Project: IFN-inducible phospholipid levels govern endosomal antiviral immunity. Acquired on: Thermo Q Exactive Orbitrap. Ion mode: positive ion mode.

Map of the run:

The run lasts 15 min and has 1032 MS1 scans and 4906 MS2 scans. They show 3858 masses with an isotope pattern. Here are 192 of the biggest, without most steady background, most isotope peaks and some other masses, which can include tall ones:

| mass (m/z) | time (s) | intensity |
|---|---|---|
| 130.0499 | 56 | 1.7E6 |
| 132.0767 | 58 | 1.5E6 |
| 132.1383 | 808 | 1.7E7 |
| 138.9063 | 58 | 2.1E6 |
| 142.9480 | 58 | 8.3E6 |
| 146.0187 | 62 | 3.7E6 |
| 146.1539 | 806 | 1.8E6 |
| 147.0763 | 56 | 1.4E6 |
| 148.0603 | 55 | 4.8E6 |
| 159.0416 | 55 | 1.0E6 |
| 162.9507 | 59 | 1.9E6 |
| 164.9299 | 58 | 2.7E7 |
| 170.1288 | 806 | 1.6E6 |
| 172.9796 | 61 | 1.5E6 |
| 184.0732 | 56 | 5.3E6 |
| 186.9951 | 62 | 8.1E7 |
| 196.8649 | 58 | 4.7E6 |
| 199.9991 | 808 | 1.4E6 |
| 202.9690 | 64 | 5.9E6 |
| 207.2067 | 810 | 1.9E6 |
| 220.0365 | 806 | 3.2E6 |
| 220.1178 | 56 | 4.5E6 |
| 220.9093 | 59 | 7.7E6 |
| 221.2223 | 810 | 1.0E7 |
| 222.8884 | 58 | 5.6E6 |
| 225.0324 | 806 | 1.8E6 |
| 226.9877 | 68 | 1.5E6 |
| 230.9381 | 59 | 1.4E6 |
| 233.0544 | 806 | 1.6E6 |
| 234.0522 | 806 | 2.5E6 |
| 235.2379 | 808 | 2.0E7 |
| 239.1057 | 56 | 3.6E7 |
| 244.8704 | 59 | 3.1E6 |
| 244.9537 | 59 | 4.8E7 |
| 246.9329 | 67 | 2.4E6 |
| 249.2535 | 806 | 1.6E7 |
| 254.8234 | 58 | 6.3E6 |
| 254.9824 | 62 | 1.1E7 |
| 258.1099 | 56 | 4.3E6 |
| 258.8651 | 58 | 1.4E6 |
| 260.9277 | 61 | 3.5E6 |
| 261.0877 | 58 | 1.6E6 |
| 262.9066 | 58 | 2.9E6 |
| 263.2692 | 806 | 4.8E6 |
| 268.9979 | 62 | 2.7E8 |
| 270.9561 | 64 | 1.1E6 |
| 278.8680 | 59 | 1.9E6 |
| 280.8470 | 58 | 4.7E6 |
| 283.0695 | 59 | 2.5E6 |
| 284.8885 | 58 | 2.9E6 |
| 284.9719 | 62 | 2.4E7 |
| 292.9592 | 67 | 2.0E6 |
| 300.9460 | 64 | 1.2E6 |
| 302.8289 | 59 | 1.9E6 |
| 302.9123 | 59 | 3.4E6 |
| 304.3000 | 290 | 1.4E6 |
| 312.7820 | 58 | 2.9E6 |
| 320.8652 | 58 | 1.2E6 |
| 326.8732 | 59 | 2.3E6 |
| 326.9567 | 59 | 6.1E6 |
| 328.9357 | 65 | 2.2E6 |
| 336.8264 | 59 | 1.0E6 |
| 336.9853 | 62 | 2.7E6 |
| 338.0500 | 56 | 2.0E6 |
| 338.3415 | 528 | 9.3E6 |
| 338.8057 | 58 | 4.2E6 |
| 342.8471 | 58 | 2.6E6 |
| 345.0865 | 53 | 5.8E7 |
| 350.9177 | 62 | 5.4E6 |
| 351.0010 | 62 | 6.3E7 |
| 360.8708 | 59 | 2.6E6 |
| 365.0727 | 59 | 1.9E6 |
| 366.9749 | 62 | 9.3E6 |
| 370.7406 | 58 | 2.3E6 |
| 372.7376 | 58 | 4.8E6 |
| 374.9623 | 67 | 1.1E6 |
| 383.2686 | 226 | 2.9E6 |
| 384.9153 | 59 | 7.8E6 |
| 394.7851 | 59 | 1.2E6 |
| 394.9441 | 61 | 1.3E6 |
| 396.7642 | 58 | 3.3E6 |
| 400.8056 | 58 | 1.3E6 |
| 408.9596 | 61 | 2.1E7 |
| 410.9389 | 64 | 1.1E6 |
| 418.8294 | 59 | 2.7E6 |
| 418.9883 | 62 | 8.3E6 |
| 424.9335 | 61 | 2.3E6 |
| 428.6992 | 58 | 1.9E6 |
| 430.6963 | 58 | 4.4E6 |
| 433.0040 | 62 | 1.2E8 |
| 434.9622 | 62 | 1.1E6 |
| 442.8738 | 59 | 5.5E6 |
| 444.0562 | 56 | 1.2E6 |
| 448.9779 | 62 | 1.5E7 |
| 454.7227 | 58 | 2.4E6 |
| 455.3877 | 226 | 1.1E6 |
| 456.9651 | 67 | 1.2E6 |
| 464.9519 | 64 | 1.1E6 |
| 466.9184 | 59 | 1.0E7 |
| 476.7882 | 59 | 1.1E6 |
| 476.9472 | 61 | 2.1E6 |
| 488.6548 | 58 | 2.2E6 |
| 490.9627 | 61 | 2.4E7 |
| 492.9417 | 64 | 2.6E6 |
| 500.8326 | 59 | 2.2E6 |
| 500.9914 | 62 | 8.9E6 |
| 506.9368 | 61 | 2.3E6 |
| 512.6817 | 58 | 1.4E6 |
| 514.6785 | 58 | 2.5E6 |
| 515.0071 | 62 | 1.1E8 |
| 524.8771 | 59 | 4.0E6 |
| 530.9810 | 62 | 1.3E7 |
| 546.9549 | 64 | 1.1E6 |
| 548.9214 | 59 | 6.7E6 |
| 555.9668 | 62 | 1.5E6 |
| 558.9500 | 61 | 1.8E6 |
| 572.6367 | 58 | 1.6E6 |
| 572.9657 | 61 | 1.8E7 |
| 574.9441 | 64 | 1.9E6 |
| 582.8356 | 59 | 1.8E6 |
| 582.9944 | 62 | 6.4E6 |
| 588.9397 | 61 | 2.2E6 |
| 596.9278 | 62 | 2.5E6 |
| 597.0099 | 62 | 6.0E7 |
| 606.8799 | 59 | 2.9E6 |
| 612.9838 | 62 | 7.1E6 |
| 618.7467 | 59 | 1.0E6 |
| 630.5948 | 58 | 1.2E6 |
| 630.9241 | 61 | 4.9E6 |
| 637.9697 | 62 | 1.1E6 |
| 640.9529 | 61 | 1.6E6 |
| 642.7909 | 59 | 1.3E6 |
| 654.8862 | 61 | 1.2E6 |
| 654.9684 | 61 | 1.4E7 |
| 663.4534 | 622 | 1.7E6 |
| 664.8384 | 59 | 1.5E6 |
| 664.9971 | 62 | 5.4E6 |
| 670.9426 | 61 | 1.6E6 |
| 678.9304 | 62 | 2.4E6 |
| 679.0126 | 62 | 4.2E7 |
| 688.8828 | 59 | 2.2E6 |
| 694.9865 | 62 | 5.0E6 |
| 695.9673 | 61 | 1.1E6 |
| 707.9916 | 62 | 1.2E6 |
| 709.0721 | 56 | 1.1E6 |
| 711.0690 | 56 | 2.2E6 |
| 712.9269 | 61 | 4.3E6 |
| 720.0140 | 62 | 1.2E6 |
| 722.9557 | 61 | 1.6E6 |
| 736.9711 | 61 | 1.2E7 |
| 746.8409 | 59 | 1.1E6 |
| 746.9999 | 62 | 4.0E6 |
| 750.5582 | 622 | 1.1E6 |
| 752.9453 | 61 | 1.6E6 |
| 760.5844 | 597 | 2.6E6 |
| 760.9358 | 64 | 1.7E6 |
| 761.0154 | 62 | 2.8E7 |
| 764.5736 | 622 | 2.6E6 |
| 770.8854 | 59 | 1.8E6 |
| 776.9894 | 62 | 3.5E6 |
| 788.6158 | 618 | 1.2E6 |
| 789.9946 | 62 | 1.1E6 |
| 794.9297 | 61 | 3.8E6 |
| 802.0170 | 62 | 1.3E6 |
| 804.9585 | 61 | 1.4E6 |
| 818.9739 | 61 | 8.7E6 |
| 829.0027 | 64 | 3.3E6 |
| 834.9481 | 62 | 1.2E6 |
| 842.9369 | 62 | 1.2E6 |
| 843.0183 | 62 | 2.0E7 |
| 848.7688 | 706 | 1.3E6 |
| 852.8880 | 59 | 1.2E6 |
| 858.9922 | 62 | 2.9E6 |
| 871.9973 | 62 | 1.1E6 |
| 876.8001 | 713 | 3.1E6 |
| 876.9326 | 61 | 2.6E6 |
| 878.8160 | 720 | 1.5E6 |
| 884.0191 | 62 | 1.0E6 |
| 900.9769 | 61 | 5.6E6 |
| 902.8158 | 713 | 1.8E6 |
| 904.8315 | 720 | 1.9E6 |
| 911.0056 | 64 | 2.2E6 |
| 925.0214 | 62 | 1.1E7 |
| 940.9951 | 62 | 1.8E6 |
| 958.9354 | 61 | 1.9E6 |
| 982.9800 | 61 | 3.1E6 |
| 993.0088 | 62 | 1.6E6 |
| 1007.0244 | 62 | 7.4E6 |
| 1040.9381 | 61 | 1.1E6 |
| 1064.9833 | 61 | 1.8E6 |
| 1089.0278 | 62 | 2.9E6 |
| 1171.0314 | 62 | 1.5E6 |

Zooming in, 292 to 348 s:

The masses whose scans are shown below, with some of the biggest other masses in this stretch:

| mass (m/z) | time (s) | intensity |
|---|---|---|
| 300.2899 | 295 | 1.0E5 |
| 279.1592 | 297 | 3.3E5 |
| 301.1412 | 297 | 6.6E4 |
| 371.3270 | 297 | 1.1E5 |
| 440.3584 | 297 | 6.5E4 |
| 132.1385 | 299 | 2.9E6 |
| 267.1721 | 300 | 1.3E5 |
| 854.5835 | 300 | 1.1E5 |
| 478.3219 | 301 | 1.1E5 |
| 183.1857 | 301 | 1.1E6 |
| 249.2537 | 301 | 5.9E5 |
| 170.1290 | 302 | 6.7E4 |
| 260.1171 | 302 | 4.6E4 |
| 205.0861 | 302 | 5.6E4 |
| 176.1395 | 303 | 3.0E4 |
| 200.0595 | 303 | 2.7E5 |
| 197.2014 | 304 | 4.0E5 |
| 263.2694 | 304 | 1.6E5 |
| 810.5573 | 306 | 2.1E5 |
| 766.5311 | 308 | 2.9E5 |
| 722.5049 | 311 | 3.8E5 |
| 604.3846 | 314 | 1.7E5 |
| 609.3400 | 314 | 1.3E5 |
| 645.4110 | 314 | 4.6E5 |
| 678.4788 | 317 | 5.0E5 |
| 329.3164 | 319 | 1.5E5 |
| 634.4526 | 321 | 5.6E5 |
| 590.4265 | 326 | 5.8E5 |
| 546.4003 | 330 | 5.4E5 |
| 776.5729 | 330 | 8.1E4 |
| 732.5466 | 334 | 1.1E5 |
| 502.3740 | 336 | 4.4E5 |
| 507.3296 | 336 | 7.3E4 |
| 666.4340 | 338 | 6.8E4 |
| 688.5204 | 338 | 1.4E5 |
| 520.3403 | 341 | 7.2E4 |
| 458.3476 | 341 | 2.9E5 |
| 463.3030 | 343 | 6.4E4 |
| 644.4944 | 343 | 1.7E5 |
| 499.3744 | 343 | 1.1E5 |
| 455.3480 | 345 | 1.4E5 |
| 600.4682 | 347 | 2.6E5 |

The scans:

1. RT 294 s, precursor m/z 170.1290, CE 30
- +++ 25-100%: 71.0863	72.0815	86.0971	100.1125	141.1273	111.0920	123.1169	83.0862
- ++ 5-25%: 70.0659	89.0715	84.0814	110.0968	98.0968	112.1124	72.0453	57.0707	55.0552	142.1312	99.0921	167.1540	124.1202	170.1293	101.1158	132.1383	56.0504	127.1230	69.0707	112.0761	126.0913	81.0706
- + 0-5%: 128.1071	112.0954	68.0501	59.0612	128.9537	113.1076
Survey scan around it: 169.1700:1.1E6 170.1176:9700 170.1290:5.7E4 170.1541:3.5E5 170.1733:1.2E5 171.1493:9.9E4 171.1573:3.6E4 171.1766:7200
Ion formula probably C8H16N3O+. (p = 0.59) The spectrum may be mixed.
Peak assignments:
m/z 170.1293 precursor
m/z 128.1071 C7H14NO+ (loss of CH2N2)
m/z 127.1230 C7H15N2+ (loss of HNCO)
m/z 126.0913 C7H12NO+ (loss of CH4N2)
m/z 112.1124 C7H14N+ (loss of CH2N2O)
m/z 112.0761 C6H10NO+ (loss of C2H6N2)
m/z 111.0920 C6H11N2+ (loss of C2H5NO)
m/z 110.0968 C7H12N+ (loss of CH4N2O)
m/z 100.1125 C6H14N+ (loss of C2H2N2O)
m/z 99.0921 C5H11N2+ (loss of C3H5NO)
m/z 98.0968 C6H12N+ (loss of C2H4N2O)
m/z 89.0715 C3H9N2O+ (loss of C5H7N)
m/z 86.0971 C5H12N+ (loss of C3H4N2O)
m/z 84.0814 C5H10N+ (loss of C3H6N2O)
m/z 83.0862 C6H11+ (loss of C2H5N3O)
m/z 81.0706 C6H9+ (loss of C2H7N3O)
m/z 72.0815 C4H10N+ (loss of C4H6N2O)
m/z 72.0453 C3H6NO+ (loss of C5H10N2)
m/z 71.0863 C5H11+ (loss of C3H5N3O)
m/z 70.0659 C4H8N+ (loss of C4H8N2O)
m/z 69.0707 C5H9+ (loss of C3H7N3O)
m/z 68.0501 C4H6N+ (loss of C4H10N2O)
m/z 59.0612 C2H7N2+ (loss of C6H9NO)
m/z 57.0707 C4H9+ (loss of C4H7N3O)
m/z 56.0504 C3H6N+ (loss of C5H10N2O)
m/z 55.0552 C4H7+ (loss of C4H9N3O)

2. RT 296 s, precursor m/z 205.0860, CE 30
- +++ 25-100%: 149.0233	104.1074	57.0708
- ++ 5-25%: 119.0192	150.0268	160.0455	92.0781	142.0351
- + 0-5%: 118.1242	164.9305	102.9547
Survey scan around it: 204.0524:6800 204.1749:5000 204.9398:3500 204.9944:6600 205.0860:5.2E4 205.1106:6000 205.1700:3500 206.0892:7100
Ion formula probably C12H13O3+. (p = 0.66).
Peak assignments:
m/z 149.0233 C8H5O3+ (loss of C4H8)
m/z 57.0708 C4H9+ (loss of C8H4O3)

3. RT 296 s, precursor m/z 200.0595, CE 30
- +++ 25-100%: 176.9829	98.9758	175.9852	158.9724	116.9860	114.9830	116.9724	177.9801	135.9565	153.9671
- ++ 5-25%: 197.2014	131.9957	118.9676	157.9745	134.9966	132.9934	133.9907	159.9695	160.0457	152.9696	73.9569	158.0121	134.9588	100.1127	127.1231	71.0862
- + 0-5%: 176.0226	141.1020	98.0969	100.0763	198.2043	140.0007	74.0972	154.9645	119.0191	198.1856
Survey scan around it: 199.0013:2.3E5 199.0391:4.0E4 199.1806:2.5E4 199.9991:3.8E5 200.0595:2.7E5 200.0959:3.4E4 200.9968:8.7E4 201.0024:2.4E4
Small ions: 71.0862 C5H11+. The spectrum may be mixed.

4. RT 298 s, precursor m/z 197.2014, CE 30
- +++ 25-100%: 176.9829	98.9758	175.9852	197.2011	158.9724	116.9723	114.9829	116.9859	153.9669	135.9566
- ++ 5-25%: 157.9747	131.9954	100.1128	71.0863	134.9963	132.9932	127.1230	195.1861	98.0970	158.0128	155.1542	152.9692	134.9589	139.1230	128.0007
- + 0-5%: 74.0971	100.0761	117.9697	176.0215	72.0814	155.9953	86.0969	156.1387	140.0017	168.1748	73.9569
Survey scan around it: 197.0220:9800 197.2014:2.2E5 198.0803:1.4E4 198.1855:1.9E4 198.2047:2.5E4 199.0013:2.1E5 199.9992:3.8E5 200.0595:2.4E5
Ion formula probably C12H25N2+. This spectrum alone may not be enough to confirm it. Much of the strong signal is not assigned to this ion.

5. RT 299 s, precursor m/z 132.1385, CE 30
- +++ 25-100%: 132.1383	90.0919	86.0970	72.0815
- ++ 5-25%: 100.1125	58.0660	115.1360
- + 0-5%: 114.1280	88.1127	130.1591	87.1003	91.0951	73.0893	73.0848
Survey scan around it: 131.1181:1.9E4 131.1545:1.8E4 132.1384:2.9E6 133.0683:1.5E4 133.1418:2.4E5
Ion C7H18NO+, likely [M+H]+ of C7H17NO; structure open. (p = 0.79). Class: Organonitrogen compounds.
Possible structures for C7H17NO [M+H]+ (probability):
N-methyl-N-propylpropan-1-amine oxide, CCC[N+](C)([O-])CCC (in silico), p=0.13
none of these, p=0.87
Peak assignments:
m/z 132.1383 precursor
m/z 114.1280 C7H16N+ (loss of H2O)
m/z 100.1125 C6H14N+ (loss of CH4O)
m/z 90.0919 C4H12NO+ (loss of C3H6)
m/z 88.1127 C5H14N+ (loss of C2H4O)
m/z 86.0970 C5H12N+ (loss of C2H6O)
m/z 72.0815 C4H10N+ (loss of C3H8O)
m/z 58.0660 C3H8N+ (loss of C4H10O)

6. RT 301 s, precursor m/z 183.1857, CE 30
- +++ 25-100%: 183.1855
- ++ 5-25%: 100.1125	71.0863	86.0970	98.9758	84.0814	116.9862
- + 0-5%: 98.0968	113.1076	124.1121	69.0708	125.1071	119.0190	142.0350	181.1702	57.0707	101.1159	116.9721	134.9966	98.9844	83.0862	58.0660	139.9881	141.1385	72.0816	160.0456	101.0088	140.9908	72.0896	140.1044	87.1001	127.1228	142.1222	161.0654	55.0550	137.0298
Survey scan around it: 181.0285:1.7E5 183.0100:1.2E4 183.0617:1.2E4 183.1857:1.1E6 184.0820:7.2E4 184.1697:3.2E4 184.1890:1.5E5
Ion C11H23N2+, likely [M+H]+ of C11H22N2; structure open. (p = 0.82).
Peak assignments:
m/z 183.1855 precursor
m/z 141.1385 C8H17N2+ (loss of C3H6)
m/z 125.1071 C7H13N2+ (loss of C4H10)
m/z 124.1121 C8H14N+ (loss of C3H9N)
m/z 113.1076 C6H13N2+ (loss of C5H10)
m/z 100.1125 C6H14N+ (loss of C5H9N)
m/z 98.0968 C6H12N+ (loss of C5H11N)
m/z 86.0970 C5H12N+ (loss of C6H11N)
m/z 84.0814 C5H10N+ (loss of C6H13N)
m/z 83.0862 C6H11+ (loss of C5H12N2)
m/z 72.0816 C4H10N+ (loss of C7H13N)
m/z 71.0863 C5H11+ (loss of C6H12N2)
m/z 69.0708 C5H9+ (loss of C6H14N2)
m/z 58.0660 C3H8N+ (loss of C8H15N)
m/z 57.0707 C4H9+ (loss of C7H14N2)

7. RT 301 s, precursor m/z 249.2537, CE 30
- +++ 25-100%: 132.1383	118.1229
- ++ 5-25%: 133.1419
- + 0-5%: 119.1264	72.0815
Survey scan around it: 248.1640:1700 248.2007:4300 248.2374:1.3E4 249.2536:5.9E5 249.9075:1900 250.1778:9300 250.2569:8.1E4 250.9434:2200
Small ions: 132.1383 C7H18NO+, 118.1229 C6H16NO+.

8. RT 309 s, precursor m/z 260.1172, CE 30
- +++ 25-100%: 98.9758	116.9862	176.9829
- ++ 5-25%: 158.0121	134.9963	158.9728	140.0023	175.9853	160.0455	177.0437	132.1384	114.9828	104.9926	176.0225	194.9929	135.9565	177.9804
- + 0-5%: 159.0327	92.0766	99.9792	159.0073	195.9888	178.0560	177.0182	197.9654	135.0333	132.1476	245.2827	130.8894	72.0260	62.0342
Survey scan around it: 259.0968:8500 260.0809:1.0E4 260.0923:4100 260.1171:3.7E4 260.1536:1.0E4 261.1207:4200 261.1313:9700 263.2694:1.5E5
Reads as calcium adduct ion (CaC10H22NO4+). This scan alone may not settle the call. (p = 0.91) The spectrum may be mixed.

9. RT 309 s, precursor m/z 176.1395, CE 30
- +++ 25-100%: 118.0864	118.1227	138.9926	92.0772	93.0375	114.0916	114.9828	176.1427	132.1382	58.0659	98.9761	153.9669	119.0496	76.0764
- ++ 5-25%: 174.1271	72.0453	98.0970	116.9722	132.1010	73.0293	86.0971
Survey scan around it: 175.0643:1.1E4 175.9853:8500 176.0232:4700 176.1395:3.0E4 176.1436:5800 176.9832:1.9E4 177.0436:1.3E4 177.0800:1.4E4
Small ions: 118.1227 C6H16NO+, 118.0864 C5H12NO2+, 114.0916 C6H12NO+, 98.0970 C6H12N+, 86.0971 C5H12N+, 76.0764 C3H10NO+. Commonly read as 86.0971 (leucine or isoleucine immonium), though other structures fit.

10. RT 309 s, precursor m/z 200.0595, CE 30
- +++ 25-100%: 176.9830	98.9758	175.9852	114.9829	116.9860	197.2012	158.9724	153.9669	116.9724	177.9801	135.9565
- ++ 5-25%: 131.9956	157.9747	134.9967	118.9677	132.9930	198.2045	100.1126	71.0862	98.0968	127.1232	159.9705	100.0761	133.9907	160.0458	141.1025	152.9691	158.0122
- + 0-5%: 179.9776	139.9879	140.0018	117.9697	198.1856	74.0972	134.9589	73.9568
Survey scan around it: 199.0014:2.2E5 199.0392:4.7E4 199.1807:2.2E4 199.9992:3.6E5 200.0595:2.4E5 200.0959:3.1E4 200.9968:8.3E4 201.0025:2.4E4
Small ions: 71.0862 C5H11+. The spectrum may be mixed.

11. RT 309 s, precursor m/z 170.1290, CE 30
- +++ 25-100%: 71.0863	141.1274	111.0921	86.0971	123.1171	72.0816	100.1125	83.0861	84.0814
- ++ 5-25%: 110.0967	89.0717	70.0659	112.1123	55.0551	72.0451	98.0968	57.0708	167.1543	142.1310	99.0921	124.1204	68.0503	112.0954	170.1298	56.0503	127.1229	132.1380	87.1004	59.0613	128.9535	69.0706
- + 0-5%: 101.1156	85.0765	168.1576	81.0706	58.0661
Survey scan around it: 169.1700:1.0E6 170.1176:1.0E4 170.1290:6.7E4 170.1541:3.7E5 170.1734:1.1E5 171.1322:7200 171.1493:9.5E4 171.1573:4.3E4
Ion formula probably C8H16N3O+. (p = 0.59) The spectrum may be mixed.
Peak assignments:
m/z 170.1298 precursor
m/z 127.1229 C7H15N2+ (loss of HNCO)
m/z 112.1123 C7H14N+ (loss of CH2N2O)
m/z 111.0921 C6H11N2+ (loss of C2H5NO)
m/z 110.0967 C7H12N+ (loss of CH4N2O)
m/z 100.1125 C6H14N+ (loss of C2H2N2O)
m/z 99.0921 C5H11N2+ (loss of C3H5NO)
m/z 98.0968 C6H12N+ (loss of C2H4N2O)
m/z 89.0717 C3H9N2O+ (loss of C5H7N)
m/z 86.0971 C5H12N+ (loss of C3H4N2O)
m/z 85.0765 C4H9N2+ (loss of C4H7NO)
m/z 84.0814 C5H10N+ (loss of C3H6N2O)
m/z 83.0861 C6H11+ (loss of C2H5N3O)
m/z 72.0816 C4H10N+ (loss of C4H6N2O)
m/z 72.0451 C3H6NO+ (loss of C5H10N2)
m/z 71.0863 C5H11+ (loss of C3H5N3O)
m/z 70.0659 C4H8N+ (loss of C4H8N2O)
m/z 69.0706 C5H9+ (loss of C3H7N3O)
m/z 68.0503 C4H6N+ (loss of C4H10N2O)
m/z 59.0613 C2H7N2+ (loss of C6H9NO)
m/z 57.0708 C4H9+ (loss of C4H7N3O)
m/z 56.0503 C3H6N+ (loss of C5H10N2O)
m/z 55.0551 C4H7+ (loss of C4H9N3O)

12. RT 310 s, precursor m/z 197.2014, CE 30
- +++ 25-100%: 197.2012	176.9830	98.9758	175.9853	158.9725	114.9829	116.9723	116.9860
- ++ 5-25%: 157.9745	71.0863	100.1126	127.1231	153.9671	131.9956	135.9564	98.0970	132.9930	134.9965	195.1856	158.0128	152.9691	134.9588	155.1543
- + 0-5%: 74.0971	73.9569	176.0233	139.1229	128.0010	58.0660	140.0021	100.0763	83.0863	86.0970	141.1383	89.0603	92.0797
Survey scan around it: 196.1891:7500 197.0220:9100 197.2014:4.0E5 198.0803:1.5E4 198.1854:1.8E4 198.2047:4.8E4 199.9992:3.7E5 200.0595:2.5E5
Ion formula probably C12H25N2+. This spectrum alone may not be enough to confirm it. Much of the strong signal is not assigned to this ion.

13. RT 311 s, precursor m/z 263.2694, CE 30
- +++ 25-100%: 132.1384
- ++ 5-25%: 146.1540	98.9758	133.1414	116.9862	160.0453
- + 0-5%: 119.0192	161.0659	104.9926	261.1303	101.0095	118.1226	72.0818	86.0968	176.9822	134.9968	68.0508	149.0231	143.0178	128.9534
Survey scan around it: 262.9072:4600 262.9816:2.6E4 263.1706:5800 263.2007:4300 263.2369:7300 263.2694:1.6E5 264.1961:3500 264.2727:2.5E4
Ion C14H35N2O2+, likely [2M+H]+ of C7H17NO; structure open. (p = 0.70). Class: Organonitrogen compounds. Another ion of the same compound would help confirm this.
Peak assignments:
m/z 146.1540 C8H20NO+ (loss of C6H15NO)
m/z 132.1384 C7H18NO+ (loss of C7H17NO)

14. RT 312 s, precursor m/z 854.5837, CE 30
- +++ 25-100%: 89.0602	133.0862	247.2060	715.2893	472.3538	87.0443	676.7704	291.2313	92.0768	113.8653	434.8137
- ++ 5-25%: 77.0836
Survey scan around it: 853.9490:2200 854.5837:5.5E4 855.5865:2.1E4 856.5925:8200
Ion formula probably C43H84NO15+.

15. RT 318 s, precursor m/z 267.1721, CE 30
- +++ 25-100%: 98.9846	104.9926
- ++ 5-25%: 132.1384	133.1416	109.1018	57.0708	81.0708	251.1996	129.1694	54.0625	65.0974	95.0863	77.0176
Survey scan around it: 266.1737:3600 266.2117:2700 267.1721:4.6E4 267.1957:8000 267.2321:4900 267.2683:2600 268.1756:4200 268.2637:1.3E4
[M+H]+ of C12H27O4P; best candidate, uncertain: Tributyl phosphate, CCCCOP(=O)(OCCCC)OCCCC. (p = 0.64). Class: Organic phosphoric acids and derivatives.
Possible structures for C12H27O4P [M+H]+ (probability):
Tributyl phosphate, CCCCOP(=O)(OCCCC)OCCCC, p=0.64
Triisobutyl phosphate, CC(C)COP(=O)(OCC(C)C)OCC(C)C, p=0.06
none of these, p=0.30
Peak assignments:
m/z 109.1018 C8H13+
m/z 98.9846 H4O4P+ (loss of C12H24)
m/z 95.0863 C7H11+
m/z 81.0708 C6H9+
m/z 57.0708 C4H9+

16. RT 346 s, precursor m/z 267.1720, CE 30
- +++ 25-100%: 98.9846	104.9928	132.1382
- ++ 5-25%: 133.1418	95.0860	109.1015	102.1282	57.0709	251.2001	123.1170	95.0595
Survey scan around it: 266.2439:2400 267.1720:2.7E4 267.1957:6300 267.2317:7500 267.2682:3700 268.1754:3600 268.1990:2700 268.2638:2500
[M+H]+ of C12H27O4P; best candidate, uncertain: Tributyl phosphate, CCCCOP(=O)(OCCCC)OCCCC. (p = 0.63). Class: Organic phosphoric acids and derivatives.
Possible structures for C12H27O4P [M+H]+ (probability):
Tributyl phosphate, CCCCOP(=O)(OCCCC)OCCCC, p=0.63
Triisobutyl phosphate, CC(C)COP(=O)(OCC(C)C)OCC(C)C, p=0.06
none of these, p=0.31
Peak assignments:
m/z 123.1170 C9H15+
m/z 109.1015 C8H13+
m/z 98.9846 H4O4P+ (loss of C12H24)
m/z 95.0860 C7H11+
m/z 57.0709 C4H9+

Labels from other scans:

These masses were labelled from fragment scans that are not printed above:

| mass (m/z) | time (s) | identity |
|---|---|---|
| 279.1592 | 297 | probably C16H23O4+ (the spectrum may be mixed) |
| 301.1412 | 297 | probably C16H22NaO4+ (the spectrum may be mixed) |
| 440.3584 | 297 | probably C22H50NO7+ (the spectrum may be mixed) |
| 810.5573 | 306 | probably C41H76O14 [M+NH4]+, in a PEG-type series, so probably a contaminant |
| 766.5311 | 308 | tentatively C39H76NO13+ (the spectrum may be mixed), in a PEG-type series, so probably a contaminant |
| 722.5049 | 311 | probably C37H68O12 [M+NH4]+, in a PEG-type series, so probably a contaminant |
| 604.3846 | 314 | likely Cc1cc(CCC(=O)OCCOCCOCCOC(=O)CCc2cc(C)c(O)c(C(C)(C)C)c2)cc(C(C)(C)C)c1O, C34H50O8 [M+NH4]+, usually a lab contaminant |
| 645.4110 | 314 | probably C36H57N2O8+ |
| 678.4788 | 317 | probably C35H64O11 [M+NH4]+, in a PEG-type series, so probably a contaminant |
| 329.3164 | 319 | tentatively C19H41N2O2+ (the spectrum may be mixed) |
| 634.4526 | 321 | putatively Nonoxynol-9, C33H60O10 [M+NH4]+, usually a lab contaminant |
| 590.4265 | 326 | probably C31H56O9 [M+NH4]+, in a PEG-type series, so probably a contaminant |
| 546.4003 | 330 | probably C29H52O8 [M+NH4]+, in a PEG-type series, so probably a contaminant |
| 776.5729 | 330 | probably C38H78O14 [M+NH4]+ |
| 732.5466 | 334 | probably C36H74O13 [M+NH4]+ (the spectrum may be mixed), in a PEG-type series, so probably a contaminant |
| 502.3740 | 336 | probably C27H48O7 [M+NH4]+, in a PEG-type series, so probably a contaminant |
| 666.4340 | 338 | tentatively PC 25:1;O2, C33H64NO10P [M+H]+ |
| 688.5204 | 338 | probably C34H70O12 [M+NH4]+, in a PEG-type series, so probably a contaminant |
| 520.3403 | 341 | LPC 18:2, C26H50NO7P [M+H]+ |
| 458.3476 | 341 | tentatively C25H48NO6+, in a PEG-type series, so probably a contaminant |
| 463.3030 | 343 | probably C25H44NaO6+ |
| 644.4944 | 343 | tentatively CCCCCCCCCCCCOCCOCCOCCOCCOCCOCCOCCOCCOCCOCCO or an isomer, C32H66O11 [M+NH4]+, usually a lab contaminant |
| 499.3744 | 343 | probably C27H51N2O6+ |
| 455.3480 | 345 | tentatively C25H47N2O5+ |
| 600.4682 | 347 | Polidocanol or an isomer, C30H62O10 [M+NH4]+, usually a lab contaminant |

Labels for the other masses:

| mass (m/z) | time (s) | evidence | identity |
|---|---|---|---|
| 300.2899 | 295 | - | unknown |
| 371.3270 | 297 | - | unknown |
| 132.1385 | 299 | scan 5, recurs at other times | probably C7H17NO [M+H]+ (perhaps background, or a peak's tail) |
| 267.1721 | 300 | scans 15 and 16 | tentatively Tributyl phosphate, C12H27O4P [M+H]+, usually a lab contaminant |
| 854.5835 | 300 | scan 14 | tentatively C43H84NO15+, in a PEG-type series, so probably a contaminant |
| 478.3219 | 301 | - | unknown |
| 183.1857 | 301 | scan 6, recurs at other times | probably C11H22N2 [M+H]+ (perhaps background, or a peak's tail) |
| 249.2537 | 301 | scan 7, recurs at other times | unknown (perhaps background, or a peak's tail) |
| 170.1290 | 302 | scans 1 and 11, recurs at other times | tentatively C8H16N3O+ (the spectrum may be mixed) (perhaps background, or a peak's tail) |
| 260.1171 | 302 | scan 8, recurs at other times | probably a calcium adduct ion (perhaps background, or a peak's tail) |
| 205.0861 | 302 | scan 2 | tentatively C12H13O3+ |
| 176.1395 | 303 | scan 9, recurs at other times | unknown (perhaps background, or a peak's tail) |
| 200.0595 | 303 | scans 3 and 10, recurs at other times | unknown (perhaps background, or a peak's tail) |
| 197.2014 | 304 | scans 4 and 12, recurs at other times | tentatively C12H25N2+ (the spectrum may be mixed) (perhaps background, or a peak's tail) |
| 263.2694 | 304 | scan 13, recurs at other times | probably C7H17NO [2M+H]+ (perhaps background, or a peak's tail) |
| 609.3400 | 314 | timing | probably [M+Na]+ of the molecule that gives 604.3846 (C34H50O8), usually a lab contaminant |
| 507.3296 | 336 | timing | probably [M+Na]+ of the molecule that gives 502.3740 (C27H48O7), in a PEG-type series, so probably a contaminant |

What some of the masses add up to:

- At 314 s, 2 masses probably come from one molecule, likely Cc1cc(CCC(=O)OCCOCCOCCOC(=O)CCc2cc(C)c(O)c(C(C)(C)C)c2)cc(C(C)(C)C)c1O (C34H50O8), usually a lab contaminant: 604.3846 [M+NH4]+ and 609.3400 [M+Na]+.
- At 336 s, 2 masses probably come from one molecule, C27H48O7, in a PEG-type series, so probably a contaminant: 502.3740 [M+NH4]+ and 507.3296 [M+Na]+.